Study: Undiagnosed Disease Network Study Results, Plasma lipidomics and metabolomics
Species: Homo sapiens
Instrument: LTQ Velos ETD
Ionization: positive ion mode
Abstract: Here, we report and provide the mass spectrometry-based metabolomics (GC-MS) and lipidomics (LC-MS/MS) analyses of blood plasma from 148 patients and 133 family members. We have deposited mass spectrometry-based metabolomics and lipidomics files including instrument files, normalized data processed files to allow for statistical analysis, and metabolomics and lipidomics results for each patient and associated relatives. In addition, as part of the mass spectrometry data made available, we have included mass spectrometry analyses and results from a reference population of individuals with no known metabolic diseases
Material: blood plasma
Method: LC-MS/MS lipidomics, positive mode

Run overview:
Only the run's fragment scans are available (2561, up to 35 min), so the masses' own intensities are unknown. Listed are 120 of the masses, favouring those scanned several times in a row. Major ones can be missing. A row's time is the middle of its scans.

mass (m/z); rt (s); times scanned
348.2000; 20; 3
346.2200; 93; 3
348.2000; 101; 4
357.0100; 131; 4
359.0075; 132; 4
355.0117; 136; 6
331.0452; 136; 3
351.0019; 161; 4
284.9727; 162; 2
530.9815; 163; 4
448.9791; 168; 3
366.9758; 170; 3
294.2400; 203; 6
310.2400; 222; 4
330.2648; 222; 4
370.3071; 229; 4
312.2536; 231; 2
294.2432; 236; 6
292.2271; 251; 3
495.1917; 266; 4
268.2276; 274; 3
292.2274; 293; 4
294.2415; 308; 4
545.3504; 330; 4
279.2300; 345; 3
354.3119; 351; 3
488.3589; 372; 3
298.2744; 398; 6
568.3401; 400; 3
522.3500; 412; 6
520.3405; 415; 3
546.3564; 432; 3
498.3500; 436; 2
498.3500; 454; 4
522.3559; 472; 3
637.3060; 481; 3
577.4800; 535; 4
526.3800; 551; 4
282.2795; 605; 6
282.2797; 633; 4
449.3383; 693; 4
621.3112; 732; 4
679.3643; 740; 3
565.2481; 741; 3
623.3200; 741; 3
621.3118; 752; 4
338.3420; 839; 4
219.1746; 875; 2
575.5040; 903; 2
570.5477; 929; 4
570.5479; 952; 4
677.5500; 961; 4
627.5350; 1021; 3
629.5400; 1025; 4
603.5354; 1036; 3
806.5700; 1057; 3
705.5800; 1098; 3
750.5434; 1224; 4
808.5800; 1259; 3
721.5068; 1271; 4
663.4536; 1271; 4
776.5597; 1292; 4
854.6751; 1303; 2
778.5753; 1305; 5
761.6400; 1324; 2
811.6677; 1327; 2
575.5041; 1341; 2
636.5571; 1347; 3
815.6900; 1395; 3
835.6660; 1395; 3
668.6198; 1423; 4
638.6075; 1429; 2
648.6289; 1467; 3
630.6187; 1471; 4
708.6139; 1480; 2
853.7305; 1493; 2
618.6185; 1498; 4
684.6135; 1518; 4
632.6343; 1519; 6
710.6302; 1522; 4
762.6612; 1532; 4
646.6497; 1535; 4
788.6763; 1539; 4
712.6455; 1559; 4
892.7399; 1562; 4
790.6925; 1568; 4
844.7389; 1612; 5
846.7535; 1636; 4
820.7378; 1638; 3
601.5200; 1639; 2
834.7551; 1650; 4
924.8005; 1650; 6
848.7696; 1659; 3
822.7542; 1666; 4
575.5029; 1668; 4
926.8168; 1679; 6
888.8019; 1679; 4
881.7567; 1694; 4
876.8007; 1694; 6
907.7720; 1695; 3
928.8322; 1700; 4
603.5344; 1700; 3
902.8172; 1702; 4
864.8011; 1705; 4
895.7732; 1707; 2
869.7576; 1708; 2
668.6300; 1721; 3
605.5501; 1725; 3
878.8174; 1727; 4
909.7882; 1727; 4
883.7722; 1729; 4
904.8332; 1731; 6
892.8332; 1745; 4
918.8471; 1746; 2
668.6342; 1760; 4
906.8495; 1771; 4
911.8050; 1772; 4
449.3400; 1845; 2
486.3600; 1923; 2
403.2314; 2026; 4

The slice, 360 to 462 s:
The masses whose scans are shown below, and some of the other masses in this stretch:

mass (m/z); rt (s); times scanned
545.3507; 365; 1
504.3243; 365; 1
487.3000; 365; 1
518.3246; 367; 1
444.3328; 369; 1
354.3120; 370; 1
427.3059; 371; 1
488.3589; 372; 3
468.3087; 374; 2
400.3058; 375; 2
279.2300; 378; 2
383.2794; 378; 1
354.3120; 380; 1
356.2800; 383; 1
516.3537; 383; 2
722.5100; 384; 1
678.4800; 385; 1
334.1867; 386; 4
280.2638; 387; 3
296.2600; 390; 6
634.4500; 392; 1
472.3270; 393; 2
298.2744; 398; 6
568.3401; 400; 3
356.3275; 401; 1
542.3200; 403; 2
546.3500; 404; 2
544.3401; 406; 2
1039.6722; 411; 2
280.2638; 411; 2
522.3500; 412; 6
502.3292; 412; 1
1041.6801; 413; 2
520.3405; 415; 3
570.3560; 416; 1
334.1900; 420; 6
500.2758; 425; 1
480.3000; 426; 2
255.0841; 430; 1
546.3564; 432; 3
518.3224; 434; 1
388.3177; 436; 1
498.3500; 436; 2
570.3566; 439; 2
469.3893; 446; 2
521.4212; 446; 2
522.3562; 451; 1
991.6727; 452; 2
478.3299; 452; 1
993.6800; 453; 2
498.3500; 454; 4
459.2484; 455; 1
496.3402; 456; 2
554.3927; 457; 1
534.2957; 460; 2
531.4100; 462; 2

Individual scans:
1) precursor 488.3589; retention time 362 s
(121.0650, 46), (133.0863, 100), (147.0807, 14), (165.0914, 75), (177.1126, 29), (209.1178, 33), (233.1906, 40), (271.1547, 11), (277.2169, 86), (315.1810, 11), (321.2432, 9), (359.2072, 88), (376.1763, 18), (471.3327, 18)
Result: Likely CC(C)(C)CC(C)(C)c1ccc(OCCOCCOCCOCCOCCOCCO)cc1 (C26H46O7, [M+NH4]+). (p = 0.73).
Assigned peaks:
- 121.0650 C8H9O+
- 147.0807 C10H11O+
- 165.0914 C10H13O2+
- 209.1178 C12H17O3+
- 233.1906 C16H25O+ from *CCOc1ccc(C(C)(C)CC(C)(C)C)cc1
- 271.1547 C14H23O5+
- 315.1810 C16H27O6+
- 359.2072 C18H31O7+ from *c1ccc(OCCOCCOCCOCCOCCOCCO)cc1
- 471.3327 C26H47O7+
Structure candidates for C26H46O7 [M+NH4]+, most likely first:
- CC(C)(C)CC(C)(C)c1ccc(OCCOCCOCCOCCOCCOCCO)cc1: 73%
- not listed: 27%

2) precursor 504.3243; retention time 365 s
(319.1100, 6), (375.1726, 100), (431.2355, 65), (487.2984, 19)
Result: Tentative composition C29H47NO4P+. (p = 0.59).
Assigned peaks:
- 319.1100 C17H20O4P+
- 375.1726 C21H28O4P+
- 431.2355 C25H36O4P+
- 487.2984 C29H44O4P+
Structure candidates for C29H43O4P [M+NH4]+, most likely first:
- CC(C)(C)c1cc2c(c(C(C)(C)C)c1)OP(=O)(O)Oc1c(cc(C(C)(C)C)cc1C(C)(C)C)C2: 47%
- not listed: 53%

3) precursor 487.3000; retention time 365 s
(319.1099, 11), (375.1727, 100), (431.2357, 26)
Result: [M+H]+ of C29H43O4P; best candidate, uncertain: CC(C)(C)c1cc2c(c(C(C)(C)C)c1)OP(=O)(O)Oc1c(cc(C(C)(C)C)cc1C(C)(C)C)C2. (p = 0.52).
Assigned peaks:
- 319.1099 C17H20O4P+
- 375.1727 C21H28O4P+
- 431.2357 C25H36O4P+
Structure candidates for C29H43O4P [M+H]+, most likely first:
- CC(C)(C)c1cc2c(c(C(C)(C)C)c1)OP(=O)(O)Oc1c(cc(C(C)(C)C)cc1C(C)(C)C)C2: 52%
- CC(C)(C)c1ccc2c(C(C)(C)C)c1Cc1c(C(C)(C)C)ccc(c1C(C)(C)C)OP(=O)(O)O2: 4%
- COP1(=O)Oc2c(cc(C(C)(C)C)cc2C(C)(C)C)-c2cc(C(C)(C)C)cc(C(C)(C)C)c2O1: 4%
- CC(C)(C)c1cc2c(c(C(C)(C)C)c1)Cc1c(cc(C(C)(C)C)cc1C(C)(C)C)OP(=O)(O)O2: 4%
- not listed: 36%

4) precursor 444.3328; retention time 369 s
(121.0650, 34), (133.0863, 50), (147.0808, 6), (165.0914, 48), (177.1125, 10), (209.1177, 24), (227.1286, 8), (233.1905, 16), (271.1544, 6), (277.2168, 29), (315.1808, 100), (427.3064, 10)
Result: Likely CC(C)(C)CC(C)(C)c1ccc(OCCOCCOCCOCCOCCO)cc1 (C24H42O6, [M+NH4]+). (p = 0.71).
Assigned peaks:
- 121.0650 C8H9O+
- 147.0808 C10H11O+
- 165.0914 C10H13O2+
- 209.1177 C12H17O3+
- 227.1286 C12H19O4+
- 233.1905 C16H25O+ from *CCOc1ccc(C(C)(C)CC(C)(C)C)cc1
- 271.1544 C14H23O5+
- 315.1808 C16H27O6+ from *c1ccc(OCCOCCOCCOCCOCCO)cc1
- 427.3064 C24H43O6+
Structure candidates for C24H42O6 [M+NH4]+, most likely first:
- CC(C)(C)CC(C)(C)c1ccc(OCCOCCOCCOCCOCCO)cc1: 71%
- CCCCCC(C)(C)c1ccc(OCCOCCOCCOCCOCCO)cc1: 4%
- not listed: 25%

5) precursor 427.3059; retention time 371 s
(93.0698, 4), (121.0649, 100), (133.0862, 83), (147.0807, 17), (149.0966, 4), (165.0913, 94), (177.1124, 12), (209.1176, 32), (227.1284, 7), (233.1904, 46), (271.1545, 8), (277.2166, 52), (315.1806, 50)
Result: Elutes with scan 4, and the two masses fit one molecule, C24H42O6, as [M+NH4]+ there and [M+H]+ here. [M+H]+ of C24H42O6; best candidate, uncertain: CC(C)(C)CC(C)(C)c1ccc(OCCOCCOCCOCCOCCO)cc1. (p = 0.69).
Assigned peaks:
- 93.0698 C7H9+
- 121.0649 C8H9O+
- 147.0807 C10H11O+
- 165.0913 C10H13O2+
- 209.1176 C12H17O3+
- 227.1284 C12H19O4+
- 233.1904 C16H25O+
- 271.1545 C14H23O5+
- 277.2166 C18H29O2+
- 315.1806 C16H27O6+
Structure candidates for C24H42O6 [M+H]+, most likely first:
- CC(C)(C)CC(C)(C)c1ccc(OCCOCCOCCOCCOCCO)cc1: 69%
- CCCCCC(C)(C)c1ccc(OCCOCCOCCOCCOCCO)cc1: 4%
- not listed: 27%

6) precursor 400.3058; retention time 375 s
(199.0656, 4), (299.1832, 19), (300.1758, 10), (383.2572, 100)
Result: Tentative composition C22H42NO5+. This scan alone may not settle the call. Some main peaks are unassigned, so the spectrum may be mixed.

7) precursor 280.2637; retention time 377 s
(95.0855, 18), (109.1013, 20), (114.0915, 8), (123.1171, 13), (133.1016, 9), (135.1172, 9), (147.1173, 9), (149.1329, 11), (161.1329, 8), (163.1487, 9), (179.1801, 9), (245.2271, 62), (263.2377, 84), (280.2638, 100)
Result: Probably FA 18:2 amide, C18H33NO, as [M+H]+. (p = 0.78).
Assigned peaks:
- 95.0855 C7H11+
- 109.1013 C8H13+
- 114.0915 C6H12NO+
- 123.1171 C9H15+
- 133.1016 C10H13+
- 135.1172 C10H15+
- 147.1173 C11H15+
- 149.1329 C11H17+
- 163.1487 C12H19+
- 179.1801 C13H23+
- 245.2271 C18H29+
- 263.2377 C18H31O+
- 280.2638 precursor

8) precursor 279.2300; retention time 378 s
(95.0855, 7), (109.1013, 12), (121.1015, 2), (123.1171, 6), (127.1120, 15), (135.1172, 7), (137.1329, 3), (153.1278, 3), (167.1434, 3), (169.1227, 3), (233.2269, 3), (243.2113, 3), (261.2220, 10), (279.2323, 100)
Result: By mass alone: 127.1120 C8H15O+, 109.1013 C8H13+, 95.0855 C7H11+.

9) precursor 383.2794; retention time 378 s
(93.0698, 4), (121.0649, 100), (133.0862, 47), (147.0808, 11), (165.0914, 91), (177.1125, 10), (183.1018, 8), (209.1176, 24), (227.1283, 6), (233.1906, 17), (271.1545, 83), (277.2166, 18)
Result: Composition C22H39O5+; not identified further. (p = 1.00). Likely class: Benzene and substituted derivatives.
Assigned peaks:
- 121.0649 C8H9O+
- 147.0808 C10H11O+
- 165.0914 C10H13O2+
- 183.1018 C10H15O3+
- 209.1176 C12H17O3+
- 227.1283 C12H19O4+
- 233.1906 C16H25O+
- 271.1545 C14H23O5+
- 277.2166 C18H29O2+

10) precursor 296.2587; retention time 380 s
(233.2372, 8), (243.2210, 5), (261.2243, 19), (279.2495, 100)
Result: Composition C18H34NO2+; not identified further. This scan alone may not settle the call. Some main peaks are unassigned, so the spectrum may be mixed.

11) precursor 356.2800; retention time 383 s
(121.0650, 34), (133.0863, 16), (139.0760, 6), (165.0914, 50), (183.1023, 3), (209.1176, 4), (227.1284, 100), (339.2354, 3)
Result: Composition C20H38NO4+; not identified further. (p = 1.00).
Assigned peaks:
- 121.0650 C8H9O+
- 139.0760 C8H11O2+
- 165.0914 C10H13O2+
- 227.1284 C12H19O4+

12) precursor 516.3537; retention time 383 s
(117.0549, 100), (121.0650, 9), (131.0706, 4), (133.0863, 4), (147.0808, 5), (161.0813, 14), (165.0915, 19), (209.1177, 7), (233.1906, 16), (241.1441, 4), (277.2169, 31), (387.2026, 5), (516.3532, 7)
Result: C27H50NO8+; most likely C27H46O8 as [M+NH4]+. No structure assigned. (p = 0.99).
Assigned peaks:
- 117.0549 C5H9O3+
- 121.0650 C8H9O+
- 147.0808 C10H11O+
- 161.0813 C7H13O4+
- 165.0915 C10H13O2+
- 209.1177 C12H17O3+
- 233.1906 C16H25O+
- 277.2169 C18H29O2+
- 387.2026 C19H31O8+
- 516.3532 precursor
Structure candidates for C27H46O8 [M+NH4]+, most likely first:
- COC(=O)COCCOCCOCCOCCOCCOc1ccc(C(C)(C)CC(C)(C)C)cc1 (in silico): 23%
- not listed: 77%

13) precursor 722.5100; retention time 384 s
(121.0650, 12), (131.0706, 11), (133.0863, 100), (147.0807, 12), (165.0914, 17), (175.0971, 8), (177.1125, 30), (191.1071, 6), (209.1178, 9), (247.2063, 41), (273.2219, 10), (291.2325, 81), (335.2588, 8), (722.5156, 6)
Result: By mass alone: 133.0863 C6H13O3+, 131.0706 C6H11O3+, 121.0650 C8H9O+. Often a marker: 133.0863 (polyethylene glycol unit); isomers are possible. Ranked ion formulas (unconfirmed): C41H73NO7P+ 0.29; C39H74NNaO7P+ 0.10.

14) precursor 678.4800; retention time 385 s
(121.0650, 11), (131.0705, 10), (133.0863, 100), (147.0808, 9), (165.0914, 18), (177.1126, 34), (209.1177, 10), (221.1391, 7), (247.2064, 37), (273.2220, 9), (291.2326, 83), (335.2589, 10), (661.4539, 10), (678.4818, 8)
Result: [M+NH4]+ of C35H64O11; a weak lead is CCCCCCCCCc1ccc(OCCOCCOCCOCCOCCOCCOCCOCCOCCOCCO)cc1 or something close to it. (p = 0.53).
Assigned peaks:
- 121.0650 C8H9O+
- 131.0705 C6H11O3+
- 133.0863 C6H13O3+
- 147.0808 C10H11O+
- 165.0914 C10H13O2+
- 177.1126 C8H17O4+
- 209.1177 C12H17O3+
- 221.1391 C10H21O5+
- 247.2064 C17H27O+
- 273.2220 C19H29O+
- 291.2326 C19H31O2+
- 335.2589 C21H35O3+
- 661.4539 C35H65O11+
- 678.4818 precursor
Structure candidates for C35H64O11 [M+NH4]+, most likely first:
- CCCCCCCCCc1ccc(OCCOCCOCCOCCOCCOCCOCCOCCOCCOCCO)cc1: 34%
- CC(C)CC(C)CC(C)c1ccc(OCCOCCOCCOCCOCCOCCOCCOCCOCCOCCO)cc1: 6%
- CCC(C)CCC(CC)c1ccc(OCCOCCOCCOCCOCCOCCOCCOCCOCCOCCO)cc1: 6%
- CCCCCCC(C)(C)c1ccc(OCCOCCOCCOCCOCCOCCOCCOCCOCCOCCO)cc1: 4%
- CC(C)CCCCCCc1ccc(OCCOCCOCCOCCOCCOCCOCCOCCOCCOCCO)cc1: 3%
- not listed: 47%

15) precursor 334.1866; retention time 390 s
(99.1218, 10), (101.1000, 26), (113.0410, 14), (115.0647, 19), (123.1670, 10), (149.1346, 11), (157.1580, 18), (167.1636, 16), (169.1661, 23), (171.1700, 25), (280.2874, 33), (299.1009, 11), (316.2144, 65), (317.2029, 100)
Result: Composition C15H28NO7+; not identified further. This scan alone may not settle the call.

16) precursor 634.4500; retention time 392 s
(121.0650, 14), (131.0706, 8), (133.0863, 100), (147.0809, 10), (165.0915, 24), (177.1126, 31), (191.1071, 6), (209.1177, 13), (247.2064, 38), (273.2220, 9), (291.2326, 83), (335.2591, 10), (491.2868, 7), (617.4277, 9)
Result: [M+NH4]+ of C33H60O10; best candidate, uncertain: Nonoxynol-9, CCCCCCCCCc1ccc(OCCOCCOCCOCCOCCOCCOCCOCCOCCO)cc1. (p = 0.52).
Assigned peaks:
- 121.0650 C8H9O+
- 131.0706 C6H11O3+
- 133.0863 C6H13O3+
- 147.0809 C10H11O+
- 165.0915 C10H13O2+
- 177.1126 C8H17O4+
- 191.1071 C12H15O2+
- 209.1177 C12H17O3+
- 247.2064 C17H27O+
- 273.2220 C19H29O+
- 291.2326 C19H31O2+
- 335.2591 C21H35O3+
- 491.2868 C24H43O10+
- 617.4277 C33H61O10+
Structure candidates for C33H60O10 [M+NH4]+, most likely first:
- Nonoxynol-9, CCCCCCCCCc1ccc(OCCOCCOCCOCCOCCOCCOCCOCCOCCO)cc1: 52%
- CCC(C)CCC(CC)c1ccc(OCCOCCOCCOCCOCCOCCOCCOCCOCCO)cc1: 7%
- CCC(C)CC(C)(CC)c1ccc(OCCOCCOCCOCCOCCOCCOCCOCCOCCO)cc1: 6%
- CCCCCCC(C)(C)c1ccc(OCCOCCOCCOCCOCCOCCOCCOCCOCCO)cc1: 5%
- not listed: 30%

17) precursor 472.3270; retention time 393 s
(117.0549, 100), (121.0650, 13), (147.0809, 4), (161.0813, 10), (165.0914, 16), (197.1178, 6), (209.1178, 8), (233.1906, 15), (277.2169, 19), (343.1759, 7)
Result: Composition C25H46NO7+; not identified further. (p = 1.00). Likely class: Benzene and substituted derivatives.
Assigned peaks:
- 117.0549 C5H9O3+
- 121.0650 C8H9O+
- 147.0809 C10H11O+
- 161.0813 C7H13O4+
- 165.0914 C10H13O2+
- 197.1178 C11H17O3+
- 209.1178 C12H17O3+
- 233.1906 C16H25O+
- 277.2169 C18H29O2+
- 343.1759 C17H27O7+

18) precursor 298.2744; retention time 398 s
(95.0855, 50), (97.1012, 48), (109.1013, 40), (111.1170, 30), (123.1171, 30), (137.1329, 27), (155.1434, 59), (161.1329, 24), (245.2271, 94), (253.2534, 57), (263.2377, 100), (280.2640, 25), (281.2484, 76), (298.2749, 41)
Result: Composition C18H36NO2+; not identified further. (p = 1.00).
Assigned peaks:
- 95.0855 C7H11+
- 97.1012 C7H13+
- 109.1013 C8H13+
- 111.1170 C8H15+
- 123.1171 C9H15+
- 137.1329 C10H17+
- 155.1434 C10H19O+
- 161.1329 C12H17+
- 245.2271 C18H29+
- 253.2534 C17H33O+
- 263.2377 C18H31O+
- 280.2640 C18H34NO+
- 281.2484 C18H33O2+
- 298.2749 precursor
Structure candidates for C18H35NO2 [M+H]+, most likely first:
- CCCCCCCCCC(=O)CCCCCCCC(N)=O (in silico): 13%
- 10-oxooctadecanamide, CCCCCCCCC(=O)CCCCCCCCC(N)=O: 3%
- not listed: 84%

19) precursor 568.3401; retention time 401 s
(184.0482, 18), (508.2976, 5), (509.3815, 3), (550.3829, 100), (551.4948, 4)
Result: Composition C30H51NO7P+; not identified further. This scan alone may not settle the call. Some main peaks are unassigned, so the spectrum may be mixed.

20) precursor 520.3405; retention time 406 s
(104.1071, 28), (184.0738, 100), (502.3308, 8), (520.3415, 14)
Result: lysophosphatidylcholine; LPC 18:2; C26H50NO7P; [M+H]+. Double-bond position and branching are not determined.
Assigned peaks:
- 104.1071 C5H14NO+
- 184.0738 C5H15NO4P+
- 502.3308 C26H49NO6P+
- 520.3415 precursor

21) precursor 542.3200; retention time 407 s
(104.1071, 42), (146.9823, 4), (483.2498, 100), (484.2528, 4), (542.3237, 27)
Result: C26H50NNaO7P+; most likely C26H50NO7P as [M+Na]+. No structure assigned. (p = 0.97). Likely class: Glycerophospholipids.
Assigned peaks:
- 104.1071 C5H14NO+
- 146.9823 C2H5NaO4P+
- 483.2498 C23H41NaO7P+
- 542.3237 precursor

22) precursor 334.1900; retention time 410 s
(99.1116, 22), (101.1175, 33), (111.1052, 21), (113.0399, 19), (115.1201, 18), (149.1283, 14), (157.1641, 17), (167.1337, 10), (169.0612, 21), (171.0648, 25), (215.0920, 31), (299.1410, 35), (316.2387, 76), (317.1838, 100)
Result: By mass alone: 149.1283 C6H17N2O2+.

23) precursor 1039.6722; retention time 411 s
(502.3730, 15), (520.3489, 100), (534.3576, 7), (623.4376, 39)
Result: Comes out with scan 20, and the two masses fit one molecule, C26H50NO7P, as [M+H]+ there and [2M+H]+ here. The ion is then C52H101N2O14P2+.

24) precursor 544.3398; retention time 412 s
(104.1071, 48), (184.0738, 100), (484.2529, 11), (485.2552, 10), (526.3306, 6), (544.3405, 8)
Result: Probably LPC 20:4, C28H50NO7P, as [M+H]+. (p = 0.75).
Assigned peaks:
- 104.1071 C5H14NO+
- 184.0738 C5H15NO4P+
- 526.3306 C28H49NO6P+
- 544.3405 precursor

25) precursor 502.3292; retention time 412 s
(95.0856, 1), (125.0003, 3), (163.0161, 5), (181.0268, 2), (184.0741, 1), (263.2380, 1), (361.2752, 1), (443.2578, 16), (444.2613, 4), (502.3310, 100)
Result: Tentative composition C26H49NO6P+. (p = 0.88).
Assigned peaks:
- 125.0003 C2H6O4P+
- 163.0161 C5H8O4P+
- 181.0268 C5H10O5P+
- 184.0741 C5H15NO4P+
- 361.2752 C23H37O3+
- 443.2578 C23H40O6P+
- 502.3310 precursor

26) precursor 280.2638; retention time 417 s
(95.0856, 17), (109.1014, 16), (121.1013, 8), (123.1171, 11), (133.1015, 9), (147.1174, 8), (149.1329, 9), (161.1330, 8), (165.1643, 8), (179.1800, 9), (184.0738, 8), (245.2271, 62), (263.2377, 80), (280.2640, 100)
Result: Composition C18H34NO+; not identified further. (p = 1.00).
Assigned peaks:
- 95.0856 C7H11+
- 109.1014 C8H13+
- 121.1013 C9H13+
- 123.1171 C9H15+
- 133.1015 C10H13+
- 147.1174 C11H15+
- 149.1329 C11H17+
- 165.1643 C12H21+
- 179.1800 C13H23+
- 245.2271 C18H29+
- 263.2377 C18H31O+
- 280.2640 precursor

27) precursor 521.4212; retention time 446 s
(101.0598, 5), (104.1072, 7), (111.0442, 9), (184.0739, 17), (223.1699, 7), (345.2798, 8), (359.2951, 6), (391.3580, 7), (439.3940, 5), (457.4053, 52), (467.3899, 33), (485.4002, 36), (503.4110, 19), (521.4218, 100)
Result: Precursor ion composition C32H57O5+; no structure assigned.
Assigned peaks:
- 101.0598 C5H9O2+
- 111.0442 C6H7O2+
- 223.1699 C14H23O2+
- 345.2798 C23H37O2+
- 359.2951 C24H39O2+
- 391.3580 C26H47O2+
- 439.3940 C31H51O+
- 457.4053 C31H53O2+
- 467.3899 C32H51O2+
- 485.4002 C32H53O3+
- 503.4110 C32H55O4+
- 521.4218 precursor

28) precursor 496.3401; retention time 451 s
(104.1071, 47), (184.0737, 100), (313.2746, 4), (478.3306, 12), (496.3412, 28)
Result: lysophosphatidylcholine; LPC 16:0; C24H50NO7P; [M+H]+.
Assigned peaks:
- 104.1071 C5H14NO+
- 184.0737 C5H15NO4P+
- 478.3306 C24H49NO6P+
- 496.3412 precursor

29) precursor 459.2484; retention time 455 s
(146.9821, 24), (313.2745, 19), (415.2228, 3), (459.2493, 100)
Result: [M+Na]+ of C21H41O7P; a weak lead is C=COP(=O)(O)OCC(O)COC(=O)CCCCCCCCCCCCCCC or something close to it. (p = 0.51).
Assigned peaks:
- 146.9821 C2H5NaO4P+
- 313.2745 C19H37O3+
- 415.2228 C19H37NaO6P+
- 459.2493 precursor
Structure candidates for C21H41O7P [M+Na]+, most likely first:
- C=COP(=O)(O)OCC(O)COC(=O)CCCCCCCCCCCCCCC: 25%
- CCCCCCCCCCCCCCCC(=O)OCC(O)COP1(=O)OCCO1 (in silico): 10%
- not listed: 65%

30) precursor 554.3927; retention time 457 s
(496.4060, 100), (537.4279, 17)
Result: Tentative composition C26H57N3O7P+. This scan alone may not settle the call.

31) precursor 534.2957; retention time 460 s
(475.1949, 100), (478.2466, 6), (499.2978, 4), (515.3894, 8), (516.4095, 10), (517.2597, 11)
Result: Appears at about the same time as scan 28, and the two masses fit one molecule, C24H50NO7P, as [M+H]+ there and [M+K]+ here. That would make the ion C24H50KNO7P+.

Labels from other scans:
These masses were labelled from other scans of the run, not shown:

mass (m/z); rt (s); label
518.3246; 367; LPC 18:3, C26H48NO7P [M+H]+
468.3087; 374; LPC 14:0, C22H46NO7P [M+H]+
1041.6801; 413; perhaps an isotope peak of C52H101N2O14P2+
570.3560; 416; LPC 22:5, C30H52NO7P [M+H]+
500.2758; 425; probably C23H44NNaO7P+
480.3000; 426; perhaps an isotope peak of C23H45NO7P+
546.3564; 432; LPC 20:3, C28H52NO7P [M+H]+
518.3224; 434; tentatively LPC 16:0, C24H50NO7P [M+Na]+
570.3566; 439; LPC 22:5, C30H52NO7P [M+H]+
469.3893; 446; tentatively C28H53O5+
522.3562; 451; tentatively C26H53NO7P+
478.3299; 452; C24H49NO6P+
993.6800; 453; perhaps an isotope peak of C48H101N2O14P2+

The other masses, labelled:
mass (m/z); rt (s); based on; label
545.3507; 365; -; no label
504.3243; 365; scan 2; tentatively C29H47NO4P+
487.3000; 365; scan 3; tentatively CC(C)(C)c1cc2c(c(C(C)(C)C)c1)OP(=O)(O)Oc1c(cc(C(C)(C)C)cc1C(C)(C)C)C2, C29H43O4P [M+H]+, usually a lab contaminant
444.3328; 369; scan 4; likely CC(C)(C)CC(C)(C)c1ccc(OCCOCCOCCOCCOCCO)cc1, C24H42O6 [M+NH4]+, usually a lab contaminant
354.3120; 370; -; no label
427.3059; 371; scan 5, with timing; probably [M+H]+ of the molecule that gives 444.3328 (likely CC(C)(C)CC(C)(C)c1ccc(OCCOCCOCCOCCOCCO)cc1), usually a lab contaminant
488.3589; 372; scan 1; likely CC(C)(C)CC(C)(C)c1ccc(OCCOCCOCCOCCOCCOCCO)cc1, C26H46O7 [M+NH4]+, usually a lab contaminant
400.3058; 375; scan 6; tentatively C22H42NO5+ (the spectrum may be mixed), in a PEG-type series, so probably a contaminant
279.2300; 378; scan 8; no label
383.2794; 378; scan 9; C22H39O5+
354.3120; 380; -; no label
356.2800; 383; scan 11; C20H38NO4+, in a PEG-type series, so probably a contaminant
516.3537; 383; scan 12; probably C27H46O8 [M+NH4]+
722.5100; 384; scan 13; no label
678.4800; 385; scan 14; tentatively CCCCCCCCCc1ccc(OCCOCCOCCOCCOCCOCCOCCOCCOCCOCCO)cc1 or an isomer, C35H64O11 [M+NH4]+, usually a lab contaminant
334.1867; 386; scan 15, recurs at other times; probably C15H28NO7+ (perhaps background, or a peak's tail)
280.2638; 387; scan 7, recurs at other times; likely FA 18:2 amide, C18H33NO [M+H]+ (perhaps background, or a peak's tail)
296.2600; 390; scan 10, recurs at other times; probably C18H34NO2+ (the spectrum may be mixed) (perhaps background, or a peak's tail)
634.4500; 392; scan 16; tentatively Nonoxynol-9, C33H60O10 [M+NH4]+, usually a lab contaminant
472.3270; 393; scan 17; C25H46NO7+
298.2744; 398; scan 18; C18H36NO2+
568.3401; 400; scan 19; probably C30H51NO7P+ (the spectrum may be mixed)
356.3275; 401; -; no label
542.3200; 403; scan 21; probably C26H50NO7P [M+Na]+
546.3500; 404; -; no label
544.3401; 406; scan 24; likely LPC 20:4, C28H50NO7P [M+H]+
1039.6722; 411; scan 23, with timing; probably [2M+H]+ of the molecule that gives 520.3405 (LPC 18:2)
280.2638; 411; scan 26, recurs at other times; C18H34NO+ (perhaps background, or a peak's tail)
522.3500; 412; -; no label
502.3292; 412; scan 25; tentatively C26H49NO6P+
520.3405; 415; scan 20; LPC 18:2, C26H50NO7P [M+H]+
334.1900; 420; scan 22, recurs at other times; no label (perhaps background, or a peak's tail)
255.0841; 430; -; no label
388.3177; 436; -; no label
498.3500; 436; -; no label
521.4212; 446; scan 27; C32H57O5+
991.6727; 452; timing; probably [2M+H]+ of the molecule that gives 496.3402 (LPC 16:0)
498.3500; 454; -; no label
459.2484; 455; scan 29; tentatively C=COP(=O)(O)OCC(O)COC(=O)CCCCCCCCCCCCCCC or an isomer, C21H41O7P [M+Na]+
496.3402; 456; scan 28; LPC 16:0, C24H50NO7P [M+H]+
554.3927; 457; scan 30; tentatively C26H57N3O7P+
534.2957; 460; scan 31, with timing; probably [M+K]+ of the molecule that gives 496.3402 (LPC 16:0)
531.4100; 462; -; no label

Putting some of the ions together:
- At 369 s, 2 masses probably come from one molecule, likely CC(C)(C)CC(C)(C)c1ccc(OCCOCCOCCOCCOCCO)cc1 (C24H42O6), usually a lab contaminant: 444.3328 [M+NH4]+ and 427.3059 [M+H]+.
- At 415 s, 2 masses probably come from one molecule, LPC 18:2 (C26H50NO7P): 520.3405 [M+H]+ and 1039.6722 [2M+H]+.
- At 456 s, 3 masses probably come from one molecule, LPC 16:0 (C24H50NO7P): 496.3402 [M+H]+, 534.2957 [M+K]+ and 991.6727 [2M+H]+.